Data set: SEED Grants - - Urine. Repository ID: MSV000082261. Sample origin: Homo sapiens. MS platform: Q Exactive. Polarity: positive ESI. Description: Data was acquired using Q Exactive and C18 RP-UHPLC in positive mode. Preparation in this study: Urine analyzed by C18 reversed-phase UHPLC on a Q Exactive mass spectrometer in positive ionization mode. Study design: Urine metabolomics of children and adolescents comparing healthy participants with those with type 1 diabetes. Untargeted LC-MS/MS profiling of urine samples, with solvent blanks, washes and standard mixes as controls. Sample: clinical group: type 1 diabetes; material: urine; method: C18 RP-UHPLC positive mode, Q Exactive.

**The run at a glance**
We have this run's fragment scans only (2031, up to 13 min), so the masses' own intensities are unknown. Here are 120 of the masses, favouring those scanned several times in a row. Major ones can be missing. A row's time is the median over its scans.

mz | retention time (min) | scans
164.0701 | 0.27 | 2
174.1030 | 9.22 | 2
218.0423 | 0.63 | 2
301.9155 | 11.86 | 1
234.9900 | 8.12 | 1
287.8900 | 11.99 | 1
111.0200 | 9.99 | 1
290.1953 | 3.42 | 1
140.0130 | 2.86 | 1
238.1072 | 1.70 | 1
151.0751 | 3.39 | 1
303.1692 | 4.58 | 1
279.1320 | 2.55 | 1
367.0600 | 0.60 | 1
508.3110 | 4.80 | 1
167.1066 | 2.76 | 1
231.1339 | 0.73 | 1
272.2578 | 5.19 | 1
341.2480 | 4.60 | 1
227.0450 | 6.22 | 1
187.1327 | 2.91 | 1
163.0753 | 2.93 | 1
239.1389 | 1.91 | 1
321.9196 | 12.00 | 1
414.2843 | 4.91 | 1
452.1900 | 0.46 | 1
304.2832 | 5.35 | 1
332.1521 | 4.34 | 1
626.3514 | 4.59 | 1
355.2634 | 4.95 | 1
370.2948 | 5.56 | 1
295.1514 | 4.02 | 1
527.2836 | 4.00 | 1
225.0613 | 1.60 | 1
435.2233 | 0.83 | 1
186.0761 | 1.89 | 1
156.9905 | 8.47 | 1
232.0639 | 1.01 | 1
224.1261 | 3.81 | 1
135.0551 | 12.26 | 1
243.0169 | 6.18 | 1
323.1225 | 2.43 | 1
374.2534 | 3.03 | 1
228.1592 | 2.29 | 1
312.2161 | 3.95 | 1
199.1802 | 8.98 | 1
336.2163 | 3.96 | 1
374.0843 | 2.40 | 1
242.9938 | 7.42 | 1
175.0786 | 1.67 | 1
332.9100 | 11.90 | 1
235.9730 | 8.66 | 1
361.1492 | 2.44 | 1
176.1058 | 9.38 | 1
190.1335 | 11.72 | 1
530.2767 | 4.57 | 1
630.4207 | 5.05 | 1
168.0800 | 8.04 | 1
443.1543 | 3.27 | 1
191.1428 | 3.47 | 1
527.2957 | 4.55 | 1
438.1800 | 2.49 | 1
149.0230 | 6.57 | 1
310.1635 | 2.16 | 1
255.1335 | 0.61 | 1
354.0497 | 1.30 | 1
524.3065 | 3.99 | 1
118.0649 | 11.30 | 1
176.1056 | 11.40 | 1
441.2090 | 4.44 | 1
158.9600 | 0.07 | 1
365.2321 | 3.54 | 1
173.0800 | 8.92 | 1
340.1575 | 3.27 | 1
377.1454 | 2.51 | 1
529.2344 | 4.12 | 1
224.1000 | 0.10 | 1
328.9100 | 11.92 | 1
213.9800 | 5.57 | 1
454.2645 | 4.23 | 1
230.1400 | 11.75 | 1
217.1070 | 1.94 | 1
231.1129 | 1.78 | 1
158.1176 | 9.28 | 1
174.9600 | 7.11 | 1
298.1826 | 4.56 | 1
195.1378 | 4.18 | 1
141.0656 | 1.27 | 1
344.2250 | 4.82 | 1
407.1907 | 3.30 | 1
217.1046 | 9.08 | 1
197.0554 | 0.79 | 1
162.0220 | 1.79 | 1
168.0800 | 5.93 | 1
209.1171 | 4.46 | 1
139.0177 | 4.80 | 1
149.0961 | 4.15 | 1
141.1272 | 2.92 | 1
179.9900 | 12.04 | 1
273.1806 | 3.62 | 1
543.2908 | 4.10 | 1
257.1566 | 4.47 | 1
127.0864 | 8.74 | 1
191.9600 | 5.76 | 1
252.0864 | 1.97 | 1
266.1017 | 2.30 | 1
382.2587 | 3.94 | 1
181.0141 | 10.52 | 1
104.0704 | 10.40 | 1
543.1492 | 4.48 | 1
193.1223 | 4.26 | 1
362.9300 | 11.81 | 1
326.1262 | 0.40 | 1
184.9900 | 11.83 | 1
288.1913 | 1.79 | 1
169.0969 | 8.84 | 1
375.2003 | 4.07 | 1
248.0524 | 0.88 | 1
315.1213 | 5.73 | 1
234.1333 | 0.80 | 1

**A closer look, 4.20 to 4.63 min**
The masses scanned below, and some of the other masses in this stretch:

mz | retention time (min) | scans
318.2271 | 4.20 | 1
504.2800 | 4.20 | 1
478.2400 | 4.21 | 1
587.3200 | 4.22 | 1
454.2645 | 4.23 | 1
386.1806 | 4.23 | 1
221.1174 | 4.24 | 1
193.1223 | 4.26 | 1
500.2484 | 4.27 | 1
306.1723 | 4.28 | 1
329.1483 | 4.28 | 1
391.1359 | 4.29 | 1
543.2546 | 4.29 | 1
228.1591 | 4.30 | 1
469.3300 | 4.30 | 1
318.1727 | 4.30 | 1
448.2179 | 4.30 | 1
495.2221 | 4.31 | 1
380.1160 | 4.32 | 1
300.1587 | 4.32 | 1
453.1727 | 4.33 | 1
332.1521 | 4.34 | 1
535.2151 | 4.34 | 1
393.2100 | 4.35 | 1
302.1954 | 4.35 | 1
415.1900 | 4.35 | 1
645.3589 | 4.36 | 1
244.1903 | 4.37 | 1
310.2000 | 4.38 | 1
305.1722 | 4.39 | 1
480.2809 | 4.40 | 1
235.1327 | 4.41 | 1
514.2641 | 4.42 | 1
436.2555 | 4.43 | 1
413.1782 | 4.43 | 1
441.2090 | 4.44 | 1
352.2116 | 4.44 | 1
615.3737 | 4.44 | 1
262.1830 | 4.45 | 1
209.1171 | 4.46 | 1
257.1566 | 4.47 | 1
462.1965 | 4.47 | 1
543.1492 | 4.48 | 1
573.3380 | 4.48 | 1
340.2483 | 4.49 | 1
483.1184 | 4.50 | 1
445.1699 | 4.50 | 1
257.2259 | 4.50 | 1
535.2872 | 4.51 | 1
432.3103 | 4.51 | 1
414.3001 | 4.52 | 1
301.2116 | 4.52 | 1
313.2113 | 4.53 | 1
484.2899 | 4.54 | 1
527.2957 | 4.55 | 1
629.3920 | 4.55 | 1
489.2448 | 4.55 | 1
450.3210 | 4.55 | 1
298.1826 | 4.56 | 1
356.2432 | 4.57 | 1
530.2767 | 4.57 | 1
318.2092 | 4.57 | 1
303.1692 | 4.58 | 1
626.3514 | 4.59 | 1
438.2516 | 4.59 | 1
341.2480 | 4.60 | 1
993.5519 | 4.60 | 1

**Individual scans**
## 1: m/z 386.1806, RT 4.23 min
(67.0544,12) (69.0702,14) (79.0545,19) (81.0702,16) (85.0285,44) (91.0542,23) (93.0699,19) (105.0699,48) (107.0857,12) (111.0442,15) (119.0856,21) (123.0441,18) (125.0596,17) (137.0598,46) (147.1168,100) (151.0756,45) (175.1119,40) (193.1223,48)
C18H28NO8+; most likely C18H24O8 as [M+NH4]+. No structure assigned. Class: Organooxygen compounds.
Fragment ions: 193.1223 = C12H17O2+; 175.1119 = C12H15O+; 151.0756 = C9H11O2+; 147.1168 = C11H15+; 137.0598 = C8H9O2+; 125.0596 = C7H9O2+; 123.0441 = C7H7O2+; 119.0856 = C9H11+; 111.0442 = C6H7O2+; 107.0857 = C8H11+; 105.0699 = C8H9+; 93.0699 = C7H9+; 91.0542 = C7H7+; 85.0285 = C4H5O2+; 81.0702 = C6H9+; 79.0545 = C6H7+; 69.0702 = C5H9+; 67.0544 = C5H7+

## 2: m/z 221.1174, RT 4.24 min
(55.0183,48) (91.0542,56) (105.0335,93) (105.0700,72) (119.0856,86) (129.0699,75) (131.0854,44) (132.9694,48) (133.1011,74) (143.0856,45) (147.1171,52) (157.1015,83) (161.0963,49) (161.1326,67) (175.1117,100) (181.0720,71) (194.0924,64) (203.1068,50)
Composition C13H17O3+; not identified further.
Fragment ions: 203.1068 = C13H15O2+; 175.1117 = C12H15O+; 161.0963 = C11H13O+; 157.1015 = C12H13+; 147.1171 = C11H15+; 143.0856 = C11H11+; 133.1011 = C10H13+; 131.0854 = C10H11+; 129.0699 = C10H9+; 119.0856 = C9H11+; 105.0700 = C8H9+; 105.0335 = C7H5O+; 91.0542 = C7H7+; 55.0183 = C3H3O+

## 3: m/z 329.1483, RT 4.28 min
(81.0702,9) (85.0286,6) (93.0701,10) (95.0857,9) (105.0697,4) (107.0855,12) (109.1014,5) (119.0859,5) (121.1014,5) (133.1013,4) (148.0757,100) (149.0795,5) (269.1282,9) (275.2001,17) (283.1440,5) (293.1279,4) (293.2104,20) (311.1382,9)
Ranked ion formulas (unconfirmed): C18H21N2O4+ 0.75. If right, neutral C18H20N2O4, [M+H]+. Under C18H21N2O4+: fragments: 311.1382 C18H19N2O3+, 283.1440 C17H19N2O2+, 269.1282 C16H17N2O2+, 148.0757 C9H10NO+, 121.1014 C9H13+, 119.0859 C9H11+, 109.1014 C8H13+, 107.0855 C8H11+, 105.0697 C8H9+, 95.0857 C7H11+, 93.0701 C7H9+, 85.0286 C4H5O2+, 81.0702 C6H9+.

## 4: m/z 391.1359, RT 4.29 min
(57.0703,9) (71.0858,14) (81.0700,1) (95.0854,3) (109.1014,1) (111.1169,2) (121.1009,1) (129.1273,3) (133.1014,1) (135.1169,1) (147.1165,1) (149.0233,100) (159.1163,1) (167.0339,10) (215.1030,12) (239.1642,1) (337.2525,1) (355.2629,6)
Appears at about the same time as scan 1, and the two masses fit one molecule, C18H24O8, as [M+NH4]+ there and [M+Na]+ here. The ion is then C18H24NaO8+.
Fragment ions: 167.0339 = C8H7O4+; 149.0233 = C8H5O3+; 71.0858 = C5H11+; 57.0703 = C4H9+

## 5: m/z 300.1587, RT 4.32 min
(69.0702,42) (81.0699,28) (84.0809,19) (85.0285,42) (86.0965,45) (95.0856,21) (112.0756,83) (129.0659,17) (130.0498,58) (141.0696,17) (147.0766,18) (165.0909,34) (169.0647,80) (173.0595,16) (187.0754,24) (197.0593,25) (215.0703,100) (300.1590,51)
C18H22NO3+; most likely C18H21NO3 as [M+H]+. No structure assigned.
Ranked candidates for C18H21NO3 [M+H]+: 44% O=C(C=CC=CC=Cc1ccc(O)c(O)c1)N1CCCCC1; 3% O=C(CC=CC=Cc1ccc2c(c1)OCO2)N1CCCCC1; 53% not listed
Fragment ions: 300.1590 = C18H22NO3+ (precursor); 215.0703 = C13H11O3+; 197.0593 = C13H9O2+; 187.0754 = C12H11O2+; 173.0595 = C11H9O2+; 169.0647 = C12H9O+; 165.0909 = C10H13O2+; 141.0696 = C11H9+; 130.0498 = C5H8NO3+; 112.0756 = C6H10NO+; 95.0856 = C7H11+; 86.0965 = C5H12N+; 85.0285 = C4H5O2+; 84.0809 = C5H10N+; 81.0699 = C6H9+; 69.0702 = C5H9+

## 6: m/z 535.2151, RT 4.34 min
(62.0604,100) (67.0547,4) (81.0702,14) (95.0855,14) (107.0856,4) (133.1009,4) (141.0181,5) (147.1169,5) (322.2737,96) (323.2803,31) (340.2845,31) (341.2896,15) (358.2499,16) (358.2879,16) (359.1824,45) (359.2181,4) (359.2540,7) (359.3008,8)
C25H36NaO11+; most likely C25H36O11 as [M+Na]+. No structure assigned. Much of the strong signal is not assigned to this ion.

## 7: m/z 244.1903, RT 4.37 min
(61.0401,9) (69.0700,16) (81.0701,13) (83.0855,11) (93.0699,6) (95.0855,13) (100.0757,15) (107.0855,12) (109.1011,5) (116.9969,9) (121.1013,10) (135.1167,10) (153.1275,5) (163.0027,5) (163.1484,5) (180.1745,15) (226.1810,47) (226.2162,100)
C13H26NO3+; most likely C13H25NO3 as [M+H]+. No structure assigned.
Ranked candidates for C13H25NO3 [M+H]+: 9% 13-amino-13-oxotridecanoic acid, NC(=O)CCCCCCCCCCCC(=O)O (in silico); 5% N-Undecanoylglycine, CCCCCCCCCCC(=O)NCC(=O)O; 86% not listed
Fragment ions: 226.1810 = C13H24NO2+; 180.1745 = C12H22N+; 163.1484 = C12H19+; 153.1275 = C10H17O+; 135.1167 = C10H15+; 121.1013 = C9H13+; 109.1011 = C8H13+; 107.0855 = C8H11+; 100.0757 = C5H10NO+; 95.0855 = C7H11+; 93.0699 = C7H9+; 83.0855 = C6H11+; 81.0701 = C6H9+; 69.0700 = C5H9+

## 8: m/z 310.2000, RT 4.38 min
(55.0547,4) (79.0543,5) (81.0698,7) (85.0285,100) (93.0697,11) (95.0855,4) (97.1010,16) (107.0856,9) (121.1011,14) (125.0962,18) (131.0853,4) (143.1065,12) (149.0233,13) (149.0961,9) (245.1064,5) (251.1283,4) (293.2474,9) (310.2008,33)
Composition C17H28NO4+; not identified further. Class: Fatty Acyls.
Fragment ions: 310.2008 = C17H28NO4+ (precursor); 149.0961 = C10H13O+; 149.0233 = C8H5O3+; 143.1065 = C8H15O2+; 131.0853 = C10H11+; 125.0962 = C8H13O+; 121.1011 = C9H13+; 107.0856 = C8H11+; 97.1010 = C7H13+; 93.0697 = C7H9+; 85.0285 = C4H5O2+; 81.0698 = C6H9+; 79.0543 = C6H7+; 55.0547 = C4H7+

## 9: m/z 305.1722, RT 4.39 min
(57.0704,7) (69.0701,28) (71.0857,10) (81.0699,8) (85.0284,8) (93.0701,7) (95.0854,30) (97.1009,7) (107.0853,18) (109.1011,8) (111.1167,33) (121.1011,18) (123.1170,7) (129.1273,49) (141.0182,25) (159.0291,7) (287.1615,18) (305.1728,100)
Best ion formula, uncertain: C16H26NaO4+.
Fragment ions: 305.1728 = C16H26NaO4+ (precursor); 287.1615 = C16H24NaO3+; 141.0182 = C6H5O4+; 129.1273 = C8H17O+; 123.1170 = C9H15+; 121.1011 = C9H13+; 111.1167 = C8H15+; 109.1011 = C8H13+; 107.0853 = C8H11+; 97.1009 = C7H13+; 95.0854 = C7H11+; 93.0701 = C7H9+; 85.0284 = C4H5O2+; 81.0699 = C6H9+; 71.0857 = C5H11+; 69.0701 = C5H9+; 57.0704 = C4H9+

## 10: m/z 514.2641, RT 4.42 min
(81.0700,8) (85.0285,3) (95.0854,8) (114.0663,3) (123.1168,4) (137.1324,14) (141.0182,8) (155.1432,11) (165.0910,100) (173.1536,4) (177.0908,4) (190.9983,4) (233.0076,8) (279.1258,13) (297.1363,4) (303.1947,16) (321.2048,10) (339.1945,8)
C25H40NO10+; most likely C25H36O10 as [M+NH4]+. No structure assigned.
Ranked candidates for C25H36O10 [M+NH4]+: 15% alpha-CMBHC glucuronide, Cc1c(C)c2c(c(C)c1OC1OC(C(=O)O)C(O)C(O)C1O)CCC(C)(CCCC(C)C(=O)O)O2; 85% not listed
Fragment ions: 339.1945 = C22H27O3+; 321.2048 = C19H29O4+; 303.1947 = C19H27O3+; 279.1258 = C18H17NO2+•; 165.0910 = C10H13O2+; 155.1432 = C10H19O+; 141.0182 = C6H5O4+; 137.1324 = C10H17+; 95.0854 = C7H11+; 81.0700 = C6H9+

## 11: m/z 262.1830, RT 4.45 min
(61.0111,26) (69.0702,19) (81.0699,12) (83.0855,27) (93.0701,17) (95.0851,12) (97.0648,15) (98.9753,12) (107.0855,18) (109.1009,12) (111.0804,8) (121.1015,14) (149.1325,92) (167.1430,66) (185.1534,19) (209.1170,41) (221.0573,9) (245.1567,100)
Ion C13H28NO2S+; neutral C13H27NO2S, RDBE 1; structure open.
Fragment ions: 245.1567 = C13H25O2S+; 185.1534 = C11H21O2+; 167.1430 = C11H19O+; 149.1325 = C11H17+; 121.1015 = C9H13+; 111.0804 = C7H11O+; 109.1009 = C8H13+; 107.0855 = C8H11+; 97.0648 = C6H9O+; 95.0851 = C7H11+; 93.0701 = C7H9+; 83.0855 = C6H11+; 81.0699 = C6H9+; 69.0702 = C5H9+; 61.0111 = C2H5S+

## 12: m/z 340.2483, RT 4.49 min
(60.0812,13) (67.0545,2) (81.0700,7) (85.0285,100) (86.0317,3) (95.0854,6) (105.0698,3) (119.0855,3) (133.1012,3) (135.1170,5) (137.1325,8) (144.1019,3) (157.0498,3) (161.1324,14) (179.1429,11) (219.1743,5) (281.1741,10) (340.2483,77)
Fragments are those of a acylcarnitine. Mass fits CAR 12:2, C19H33NO4, as [M+H]+.
Fragment ions: 340.2483 = C19H34NO4+ (precursor); 281.1741 = C16H25O4+; 219.1743 = C15H23O+; 179.1429 = C12H19O+; 161.1324 = C12H17+; 137.1325 = C10H17+; 135.1170 = C10H15+; 95.0854 = C7H11+; 85.0285 = C4H5O2+; 81.0700 = C6H9+; 60.0812 = C3H10N+

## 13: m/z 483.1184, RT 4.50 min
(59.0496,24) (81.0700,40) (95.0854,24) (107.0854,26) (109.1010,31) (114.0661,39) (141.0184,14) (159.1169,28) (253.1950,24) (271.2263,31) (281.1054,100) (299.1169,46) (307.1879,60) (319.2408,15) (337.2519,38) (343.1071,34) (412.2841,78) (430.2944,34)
By mass alone: 159.1169 C12H15+, 141.0184 C6H5O4+, 114.0661 C4H8N3O+, 109.1010 C8H13+, 107.0854 C8H11+, 95.0854 C7H11+, 81.0700 C6H9+, 59.0496 C3H7O+.

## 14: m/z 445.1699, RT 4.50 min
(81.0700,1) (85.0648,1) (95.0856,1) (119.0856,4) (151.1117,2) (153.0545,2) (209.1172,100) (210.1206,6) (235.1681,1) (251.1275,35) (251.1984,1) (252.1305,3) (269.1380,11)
C20H29O11+; most likely C20H28O11 as [M+H]+. No structure assigned.
Ranked candidates for C20H28O11 [M+H]+: 11% CCCCCc1oc(CCC(=O)OC2OC(C(=O)O)C(O)C(O)C2O)c(C(=O)O)c1C (in silico); 89% not listed
Fragment ions: 269.1380 = C14H21O5+; 251.1275 = C14H19O4+; 209.1172 = C12H17O3+

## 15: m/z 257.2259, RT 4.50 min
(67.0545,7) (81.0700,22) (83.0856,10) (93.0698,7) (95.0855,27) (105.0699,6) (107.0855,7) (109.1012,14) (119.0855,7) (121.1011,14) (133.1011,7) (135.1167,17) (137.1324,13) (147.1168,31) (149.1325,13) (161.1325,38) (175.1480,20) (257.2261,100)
Composition C19H29+; not identified further. Class: Steroids and steroid derivatives.
Fragment ions: 257.2261 = C19H29+ (precursor); 175.1480 = C13H19+; 161.1325 = C12H17+; 149.1325 = C11H17+; 147.1168 = C11H15+; 137.1324 = C10H17+; 135.1167 = C10H15+; 133.1011 = C10H13+; 121.1011 = C9H13+; 119.0855 = C9H11+; 109.1012 = C8H13+; 107.0855 = C8H11+; 105.0699 = C8H9+; 95.0855 = C7H11+; 93.0698 = C7H9+; 83.0856 = C6H11+; 81.0700 = C6H9+; 67.0545 = C5H7+

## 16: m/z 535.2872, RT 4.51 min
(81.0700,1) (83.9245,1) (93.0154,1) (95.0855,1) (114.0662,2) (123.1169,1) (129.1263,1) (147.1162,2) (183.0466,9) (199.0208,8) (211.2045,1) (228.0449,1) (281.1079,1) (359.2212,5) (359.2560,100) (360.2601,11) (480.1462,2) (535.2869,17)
C27H44NaO9+; most likely C27H44O9 as [M+Na]+. No structure assigned. Class: Steroids and steroid derivatives.
Ranked candidates for C27H44O9 [M+Na]+: 9% Pregnanetriol 3a-O-b-glucuronide, CC(O)C1(O)CCC2C3CCC4CC(OC5OC(C(=O)O)C(O)C(O)C5O)CCC4(C)C3CCC21C; 4% CC(O)C1CCC2C3CC(O)C4CC(OC5OC(C(=O)O)C(O)C(O)C5O)CCC4(C)C3CCC12C; 87% not listed
Fragment ions: 535.2869 = C27H44NaO9+ (precursor); 359.2560 = C21H36NaO3+; 359.2212 = C22H31O4+; 199.0208 = C6H8NaO6+

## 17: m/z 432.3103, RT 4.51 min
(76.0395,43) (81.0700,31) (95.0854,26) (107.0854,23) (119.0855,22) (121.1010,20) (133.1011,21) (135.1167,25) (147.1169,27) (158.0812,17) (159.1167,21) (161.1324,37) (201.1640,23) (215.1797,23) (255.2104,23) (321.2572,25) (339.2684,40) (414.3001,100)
Level 2: Glycoursodeoxycholic acid | C26H43NO5 | [M+H-H2O]+ | CC(CCC(=O)NCC(=O)O)C1CCC2C3C(O)CC4CC(O)CCC4(C)C3CCC12C.
Fragment ions: 414.3001 = C26H40NO3+; 339.2684 = C24H35O+; 321.2572 = C24H33+; 215.1797 = C16H23+; 201.1640 = C15H21+; 161.1324 = C12H17+; 159.1167 = C12H15+; 158.0812 = C7H12NO3+ (*C(C)CCC(=O)NCC(=O)O); 147.1169 = C11H15+; 135.1167 = C10H15+; 133.1011 = C10H13+; 121.1010 = C9H13+; 119.0855 = C9H11+; 107.0854 = C8H11+; 95.0854 = C7H11+; 81.0700 = C6H9+; 76.0395 = C2H6NO2+

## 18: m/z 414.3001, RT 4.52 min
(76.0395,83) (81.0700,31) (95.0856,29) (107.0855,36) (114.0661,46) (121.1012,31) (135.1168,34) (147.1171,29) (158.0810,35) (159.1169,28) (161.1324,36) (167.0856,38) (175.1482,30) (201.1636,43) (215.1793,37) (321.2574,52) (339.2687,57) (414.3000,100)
Elutes with scan 17, and the two masses fit one molecule, C26H43NO5, as [M+H-H2O]+ there and [M+H-2H2O]+ here. So this ion is probably C26H40NO3+.
Fragment ions: 414.3000 = C26H40NO3+ (precursor); 339.2687 = C24H35O+; 321.2574 = C24H33+; 215.1793 = C16H23+; 201.1636 = C15H21+; 175.1482 = C13H19+; 167.0856 = C13H11+; 161.1324 = C12H17+; 159.1169 = C12H15+; 158.0810 = C7H12NO3+; 147.1171 = C11H15+; 135.1168 = C10H15+; 121.1012 = C9H13+; 107.0855 = C8H11+; 95.0856 = C7H11+; 81.0700 = C6H9+; 76.0395 = C2H6NO2+

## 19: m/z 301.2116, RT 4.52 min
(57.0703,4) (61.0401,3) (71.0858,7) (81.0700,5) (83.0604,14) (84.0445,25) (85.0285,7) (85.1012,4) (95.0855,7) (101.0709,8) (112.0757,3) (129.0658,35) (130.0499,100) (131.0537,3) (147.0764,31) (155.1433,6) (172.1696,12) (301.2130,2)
Level 2: Gln-C10:0 | C15H28N2O4 | [M+H]+ | CCCCCCCCCC(=O)NC(CCC(N)=O)C(=O)O.
Fragment ions: 301.2130 = C15H29N2O4+ (precursor); 172.1696 = C10H22NO+ (*NC(=O)CCCCCCCCC); 155.1433 = C10H19O+ (*C(=O)CCCCCCCCC); 147.0764 = C5H11N2O3+ (*NC(CCC(N)=O)C(=O)O); 130.0499 = C5H8NO3+ (*C(CCC(N)=O)C(=O)O); 129.0658 = C5H9N2O2+; 101.0709 = C4H9N2O+; 95.0855 = C7H11+; 85.1012 = C6H13+ (*CCCCCC); 84.0445 = C4H6NO+; 83.0604 = C4H7N2+; 81.0700 = C6H9+; 71.0858 = C5H11+ (*CCCCC); 57.0703 = C4H9+ (*CCCC)

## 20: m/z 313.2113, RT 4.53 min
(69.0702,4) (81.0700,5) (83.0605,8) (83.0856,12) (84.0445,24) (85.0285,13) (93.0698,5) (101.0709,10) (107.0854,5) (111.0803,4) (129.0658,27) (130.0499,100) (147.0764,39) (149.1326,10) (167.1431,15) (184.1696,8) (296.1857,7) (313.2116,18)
Composition C16H29N2O4+; not identified further.
Fragment ions: 313.2116 = C16H29N2O4+ (precursor); 296.1857 = C16H26NO4+; 184.1696 = C11H22NO+; 167.1431 = C11H19O+; 149.1326 = C11H17+; 147.0764 = C5H11N2O3+; 130.0499 = C5H8NO3+; 129.0658 = C5H9N2O2+; 107.0854 = C8H11+; 101.0709 = C4H9N2O+; 93.0698 = C7H9+; 85.0285 = C4H5O2+; 84.0445 = C4H6NO+; 83.0856 = C6H11+; 83.0605 = C4H7N2+; 81.0700 = C6H9+; 69.0702 = C5H9+

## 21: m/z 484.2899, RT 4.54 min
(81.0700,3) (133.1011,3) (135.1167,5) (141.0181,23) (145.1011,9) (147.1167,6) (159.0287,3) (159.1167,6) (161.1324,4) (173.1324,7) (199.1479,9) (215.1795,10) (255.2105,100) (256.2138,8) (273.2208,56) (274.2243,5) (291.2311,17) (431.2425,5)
[M+NH4]+ of C25H38O8; probably Androsterone glucuronide, CC12CCC3C(CCC4CC(OC5OC(C(=O)O)C(O)C(O)C5O)CCC43C)C1CCC2=O or a near isomer.
Fragment ions: 431.2425 = C25H35O6+; 291.2311 = C19H31O2+; 273.2208 = C19H29O+; 255.2105 = C19H27+; 215.1795 = C16H23+; 199.1479 = C15H19+; 173.1324 = C13H17+; 159.1167 = C12H15+; 147.1167 = C11H15+; 145.1011 = C11H13+; 141.0181 = C6H5O4+; 135.1167 = C10H15+

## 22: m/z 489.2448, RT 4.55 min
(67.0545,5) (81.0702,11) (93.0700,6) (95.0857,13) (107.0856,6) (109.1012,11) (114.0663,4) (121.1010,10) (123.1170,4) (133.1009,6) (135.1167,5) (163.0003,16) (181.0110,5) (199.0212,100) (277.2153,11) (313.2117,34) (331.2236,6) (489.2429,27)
Comes out with scan 21, and the two masses fit one molecule, C25H38O8, as [M+NH4]+ there and [M+Na]+ here. Androsterone glucuronide, CC12CCC3C(CCC4CC(OC5OC(C(=O)O)C(O)C(O)C5O)CCC43C)C1CCC2=O or a close isomer (C25H38O8, [M+Na]+). Class: Steroids and steroid derivatives.
Ranked candidates for C25H38O8 [M+Na]+: 48% Androsterone glucuronide, CC12CCC3C(CCC4CC(OC5OC(C(=O)O)C(O)C(O)C5O)CCC43C)C1CCC2=O; 5% 5alpha-dihydrotestosterone 17-O-(beta-glucuronate), CC12CCC(=O)CC1CCC1C2CCC2(C)C(OC3OC(C(=O)O)C(O)C(O)C3O)CCC12; 47% not listed
Fragment ions: 489.2429 = C25H38NaO8+ (precursor); 331.2236 = C19H32NaO3+; 277.2153 = C18H29O2+; 199.0212 = C6H8NaO6+; 181.0110 = C6H6NaO5+; 163.0003 = C6H4NaO4+; 135.1167 = C10H15+; 133.1009 = C10H13+; 123.1170 = C9H15+; 121.1010 = C9H13+; 109.1012 = C8H13+; 107.0856 = C8H11+; 95.0857 = C7H11+; 93.0700 = C7H9+; 81.0702 = C6H9+; 67.0545 = C5H7+

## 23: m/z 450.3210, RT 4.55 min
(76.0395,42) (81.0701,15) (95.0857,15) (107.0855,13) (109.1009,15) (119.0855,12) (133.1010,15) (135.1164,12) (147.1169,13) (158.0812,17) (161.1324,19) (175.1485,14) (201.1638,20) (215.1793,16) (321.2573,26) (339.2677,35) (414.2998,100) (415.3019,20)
Elutes with scan 17, and the two masses fit one molecule, C26H43NO5, as [M+H-H2O]+ there and [M+H]+ here. [M+H]+ of Glycoursodeoxycholic acid (C26H43NO5); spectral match. CC(CCC(=O)NCC(=O)O)C1CCC2C3C(O)CC4CC(O)CCC4(C)C3CCC12C The spectrum does not separate it from glycodeoxycholic acid (CC(CCC(=O)NCC(=O)O)C1CCC2C3CCC4CC(O)CCC4(C)C3CC(O)C12C). Compound class: Steroids and steroid derivatives.
Fragment ions: 414.2998 = C26H40NO3+; 339.2677 = C24H35O+; 321.2573 = C24H33+; 215.1793 = C16H23+; 201.1638 = C15H21+; 175.1485 = C13H19+; 161.1324 = C12H17+; 158.0812 = C7H12NO3+; 147.1169 = C11H15+; 135.1164 = C10H15+; 133.1010 = C10H13+; 119.0855 = C9H11+; 109.1009 = C8H13+; 107.0855 = C8H11+; 95.0857 = C7H11+; 81.0701 = C6H9+; 76.0395 = C2H6NO2+

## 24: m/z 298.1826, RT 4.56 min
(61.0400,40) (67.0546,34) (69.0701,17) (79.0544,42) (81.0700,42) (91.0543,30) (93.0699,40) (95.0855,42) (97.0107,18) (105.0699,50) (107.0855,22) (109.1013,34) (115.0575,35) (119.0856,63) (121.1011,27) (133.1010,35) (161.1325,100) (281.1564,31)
Formula only (level 4): ion C16H28NO2S+; adduct uncertain.
Fragment ions: 281.1564 = C16H25O2S+; 161.1325 = C12H17+; 133.1010 = C10H13+; 121.1011 = C9H13+; 119.0856 = C9H11+; 115.0575 = C6H11S+; 109.1013 = C8H13+; 107.0855 = C8H11+; 105.0699 = C8H9+; 97.0107 = C5H5S+; 95.0855 = C7H11+; 93.0699 = C7H9+; 91.0543 = C7H7+; 81.0700 = C6H9+; 79.0544 = C6H7+; 69.0701 = C5H9+; 67.0546 = C5H7+

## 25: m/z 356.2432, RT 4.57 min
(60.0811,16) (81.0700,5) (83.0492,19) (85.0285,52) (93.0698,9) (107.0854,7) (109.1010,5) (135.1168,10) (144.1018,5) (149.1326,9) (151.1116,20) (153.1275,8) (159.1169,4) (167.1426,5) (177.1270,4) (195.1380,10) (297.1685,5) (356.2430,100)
CAR 12:2;O, C19H33NO5, [M+H]+; acylcarnitine by its class-specific fragments.
Fragment ions: 356.2430 = C19H34NO5+ (precursor); 297.1685 = C16H25O5+; 195.1380 = C12H19O2+; 177.1270 = C12H17O+; 167.1426 = C11H19O+; 159.1169 = C12H15+; 153.1275 = C10H17O+; 151.1116 = C10H15O+; 149.1326 = C11H17+; 144.1018 = C7H14NO2+; 135.1168 = C10H15+; 109.1010 = C8H13+; 107.0854 = C8H11+; 93.0698 = C7H9+; 85.0285 = C4H5O2+; 83.0492 = C5H7O+; 81.0700 = C6H9+; 60.0811 = C3H10N+

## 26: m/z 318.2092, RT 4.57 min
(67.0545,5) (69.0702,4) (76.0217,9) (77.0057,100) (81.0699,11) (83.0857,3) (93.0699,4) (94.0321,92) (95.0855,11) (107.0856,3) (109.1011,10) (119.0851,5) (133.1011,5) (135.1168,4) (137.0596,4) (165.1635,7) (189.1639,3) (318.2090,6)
Composition C16H32NO3S+; not identified further.
Fragment ions: 318.2090 = C16H32NO3S+ (precursor); 165.1635 = C12H21+; 137.0596 = C8H9O2+; 133.1011 = C10H13+; 119.0851 = C9H11+; 109.1011 = C8H13+; 95.0855 = C7H11+; 94.0321 = C2H8NOS+; 93.0699 = C7H9+; 81.0699 = C6H9+; 77.0057 = C2H5OS+; 76.0217 = C2H6NS+; 69.0702 = C5H9+; 67.0545 = C5H7+

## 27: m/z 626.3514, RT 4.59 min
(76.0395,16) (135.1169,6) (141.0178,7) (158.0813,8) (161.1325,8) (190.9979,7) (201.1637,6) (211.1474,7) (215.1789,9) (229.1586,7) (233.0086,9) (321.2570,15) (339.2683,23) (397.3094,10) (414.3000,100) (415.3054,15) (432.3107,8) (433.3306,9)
C32H52NO11+; most likely C32H51NO11 as [M+H]+. No structure assigned. Class: Steroids and steroid derivatives.
Ranked candidates for C32H51NO11 [M+H]+: 17% Glycochenodeoxycholic acid 3-glucuronide, CC(CCC(=O)NCC(=O)O)C1CCC2C3C(O)CC4CC(OC5OC(C(=O)O)C(O)C(O)C5O)CCC4(C)C3CCC12C; 12% CC(CCC(=O)NCC(=O)O)C1CCC2C3CCC4CC(OC5OC(C(=O)O)C(O)C(O)C5O)CCC4(C)C3CC(O)C12C (in silico); 71% not listed
Fragment ions: 433.3306 = C27H45O4+; 432.3107 = C26H42NO4+; 414.3000 = C26H40NO3+; 397.3094 = C27H41O2+; 339.2683 = C24H35O+; 321.2570 = C24H33+; 229.1586 = C16H21O+; 215.1789 = C16H23+; 211.1474 = C16H19+; 201.1637 = C15H21+; 161.1325 = C12H17+; 158.0813 = C7H12NO3+; 141.0178 = C6H5O4+; 135.1169 = C10H15+; 76.0395 = C2H6NO2+

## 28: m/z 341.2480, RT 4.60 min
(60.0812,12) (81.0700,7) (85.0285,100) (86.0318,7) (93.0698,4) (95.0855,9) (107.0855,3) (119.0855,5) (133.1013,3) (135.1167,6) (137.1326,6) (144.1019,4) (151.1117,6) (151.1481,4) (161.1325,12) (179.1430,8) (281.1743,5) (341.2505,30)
Best ion formula, uncertain: C23H33O2+.
Fragment ions: 341.2505 = C23H33O2+ (precursor); 179.1430 = C12H19O+; 161.1325 = C12H17+; 151.1117 = C10H15O+; 137.1326 = C10H17+; 135.1167 = C10H15+; 119.0855 = C9H11+; 95.0855 = C7H11+; 85.0285 = C4H5O2+; 81.0700 = C6H9+

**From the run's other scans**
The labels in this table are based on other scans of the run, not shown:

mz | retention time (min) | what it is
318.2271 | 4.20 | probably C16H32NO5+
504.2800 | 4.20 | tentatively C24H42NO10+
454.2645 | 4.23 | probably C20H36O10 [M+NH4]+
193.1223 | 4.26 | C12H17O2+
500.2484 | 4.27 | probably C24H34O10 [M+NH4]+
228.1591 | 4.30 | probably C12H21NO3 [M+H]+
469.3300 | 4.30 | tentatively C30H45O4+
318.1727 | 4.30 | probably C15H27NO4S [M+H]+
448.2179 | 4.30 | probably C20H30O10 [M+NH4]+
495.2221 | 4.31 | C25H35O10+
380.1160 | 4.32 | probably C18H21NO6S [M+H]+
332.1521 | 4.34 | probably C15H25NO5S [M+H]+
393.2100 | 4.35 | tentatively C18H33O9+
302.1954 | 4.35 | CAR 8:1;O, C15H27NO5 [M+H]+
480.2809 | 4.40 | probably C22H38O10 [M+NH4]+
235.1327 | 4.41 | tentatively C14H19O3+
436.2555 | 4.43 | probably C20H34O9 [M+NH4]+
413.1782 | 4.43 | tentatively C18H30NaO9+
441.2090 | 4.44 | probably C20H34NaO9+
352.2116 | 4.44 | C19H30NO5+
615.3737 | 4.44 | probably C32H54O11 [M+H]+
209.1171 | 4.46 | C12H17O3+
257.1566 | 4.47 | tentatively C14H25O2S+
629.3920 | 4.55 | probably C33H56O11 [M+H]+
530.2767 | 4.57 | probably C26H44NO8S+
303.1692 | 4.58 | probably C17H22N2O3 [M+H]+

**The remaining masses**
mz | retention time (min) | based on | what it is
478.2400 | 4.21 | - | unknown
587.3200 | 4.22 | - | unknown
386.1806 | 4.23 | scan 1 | probably C18H24O8 [M+NH4]+
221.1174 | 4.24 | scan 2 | C13H17O3+
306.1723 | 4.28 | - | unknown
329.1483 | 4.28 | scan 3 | unknown
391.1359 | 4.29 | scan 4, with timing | probably [M+Na]+ of the molecule that gives 386.1806 (C18H24O8)
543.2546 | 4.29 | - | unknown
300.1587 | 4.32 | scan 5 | probably C18H21NO3 [M+H]+
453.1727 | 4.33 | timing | probably [M+Na]+ of the molecule that gives 448.2179 (C20H30O10)
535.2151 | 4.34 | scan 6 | probably C25H36O11 [M+Na]+ (the spectrum may be mixed)
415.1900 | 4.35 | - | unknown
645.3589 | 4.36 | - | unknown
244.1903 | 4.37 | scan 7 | probably C13H25NO3 [M+H]+
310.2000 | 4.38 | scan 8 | C17H28NO4+
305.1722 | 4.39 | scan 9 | tentatively C16H26NaO4+
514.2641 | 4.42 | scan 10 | probably C25H36O10 [M+NH4]+
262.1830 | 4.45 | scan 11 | C13H28NO2S+
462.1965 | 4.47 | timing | probably [M+NH4]+ of the molecule that gives 445.1699 (C20H28O11)
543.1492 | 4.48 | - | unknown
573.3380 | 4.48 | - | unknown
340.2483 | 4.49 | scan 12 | CAR 12:2, C19H33NO4 [M+H]+
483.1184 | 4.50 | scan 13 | unknown
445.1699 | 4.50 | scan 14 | probably C20H28O11 [M+H]+
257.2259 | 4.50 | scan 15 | C19H29+
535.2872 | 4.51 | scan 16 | probably C27H44O9 [M+Na]+
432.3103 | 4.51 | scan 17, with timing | probably [M+H-H2O]+ of the molecule that gives 450.3210 (putatively Glycoursodeoxycholic acid or an isomer)
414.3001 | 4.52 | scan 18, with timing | probably [M+H-2H2O]+ of the molecule that gives 450.3210 (putatively Glycoursodeoxycholic acid or an isomer)
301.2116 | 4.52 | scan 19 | putatively Gln-C10:0, C15H28N2O4 [M+H]+
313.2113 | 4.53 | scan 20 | C16H29N2O4+
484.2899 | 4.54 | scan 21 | likely Androsterone glucuronide or an isomer, C25H38O8 [M+NH4]+
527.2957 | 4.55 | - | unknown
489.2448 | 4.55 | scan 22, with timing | probably [M+Na]+ of the molecule that gives 484.2899 (likely Androsterone glucuronide or an isomer)
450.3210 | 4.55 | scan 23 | putatively Glycoursodeoxycholic acid or an isomer, C26H43NO5 [M+H]+
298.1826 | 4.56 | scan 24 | C16H28NO2S+
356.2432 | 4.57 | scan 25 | CAR 12:2;O, C19H33NO5 [M+H]+
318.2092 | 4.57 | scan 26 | C16H32NO3S+
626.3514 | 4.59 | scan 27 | probably C32H51NO11 [M+H]+
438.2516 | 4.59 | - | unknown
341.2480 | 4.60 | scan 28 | tentatively C23H33O2+
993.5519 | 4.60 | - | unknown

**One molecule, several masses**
- At 4.23 min, 2 masses probably come from one molecule, C18H24O8: 386.1806 [M+NH4]+ and 391.1359 [M+Na]+.
- At 4.30 min, 2 masses probably come from one molecule, C20H30O10: 448.2179 [M+NH4]+ and 453.1727 [M+Na]+.
- At 4.50 min, 2 masses probably come from one molecule, C20H28O11: 445.1699 [M+H]+ and 462.1965 [M+NH4]+.
- At 4.54 min, 2 masses probably come from one molecule, likely Androsterone glucuronide or an isomer (C25H38O8): 484.2899 [M+NH4]+ and 489.2448 [M+Na]+.
- At 4.55 min, 3 masses probably come from one molecule, putatively Glycoursodeoxycholic acid or an isomer (C26H43NO5): 450.3210 [M+H]+, 432.3103 [M+H-H2O]+ and 414.3001 [M+H-2H2O]+.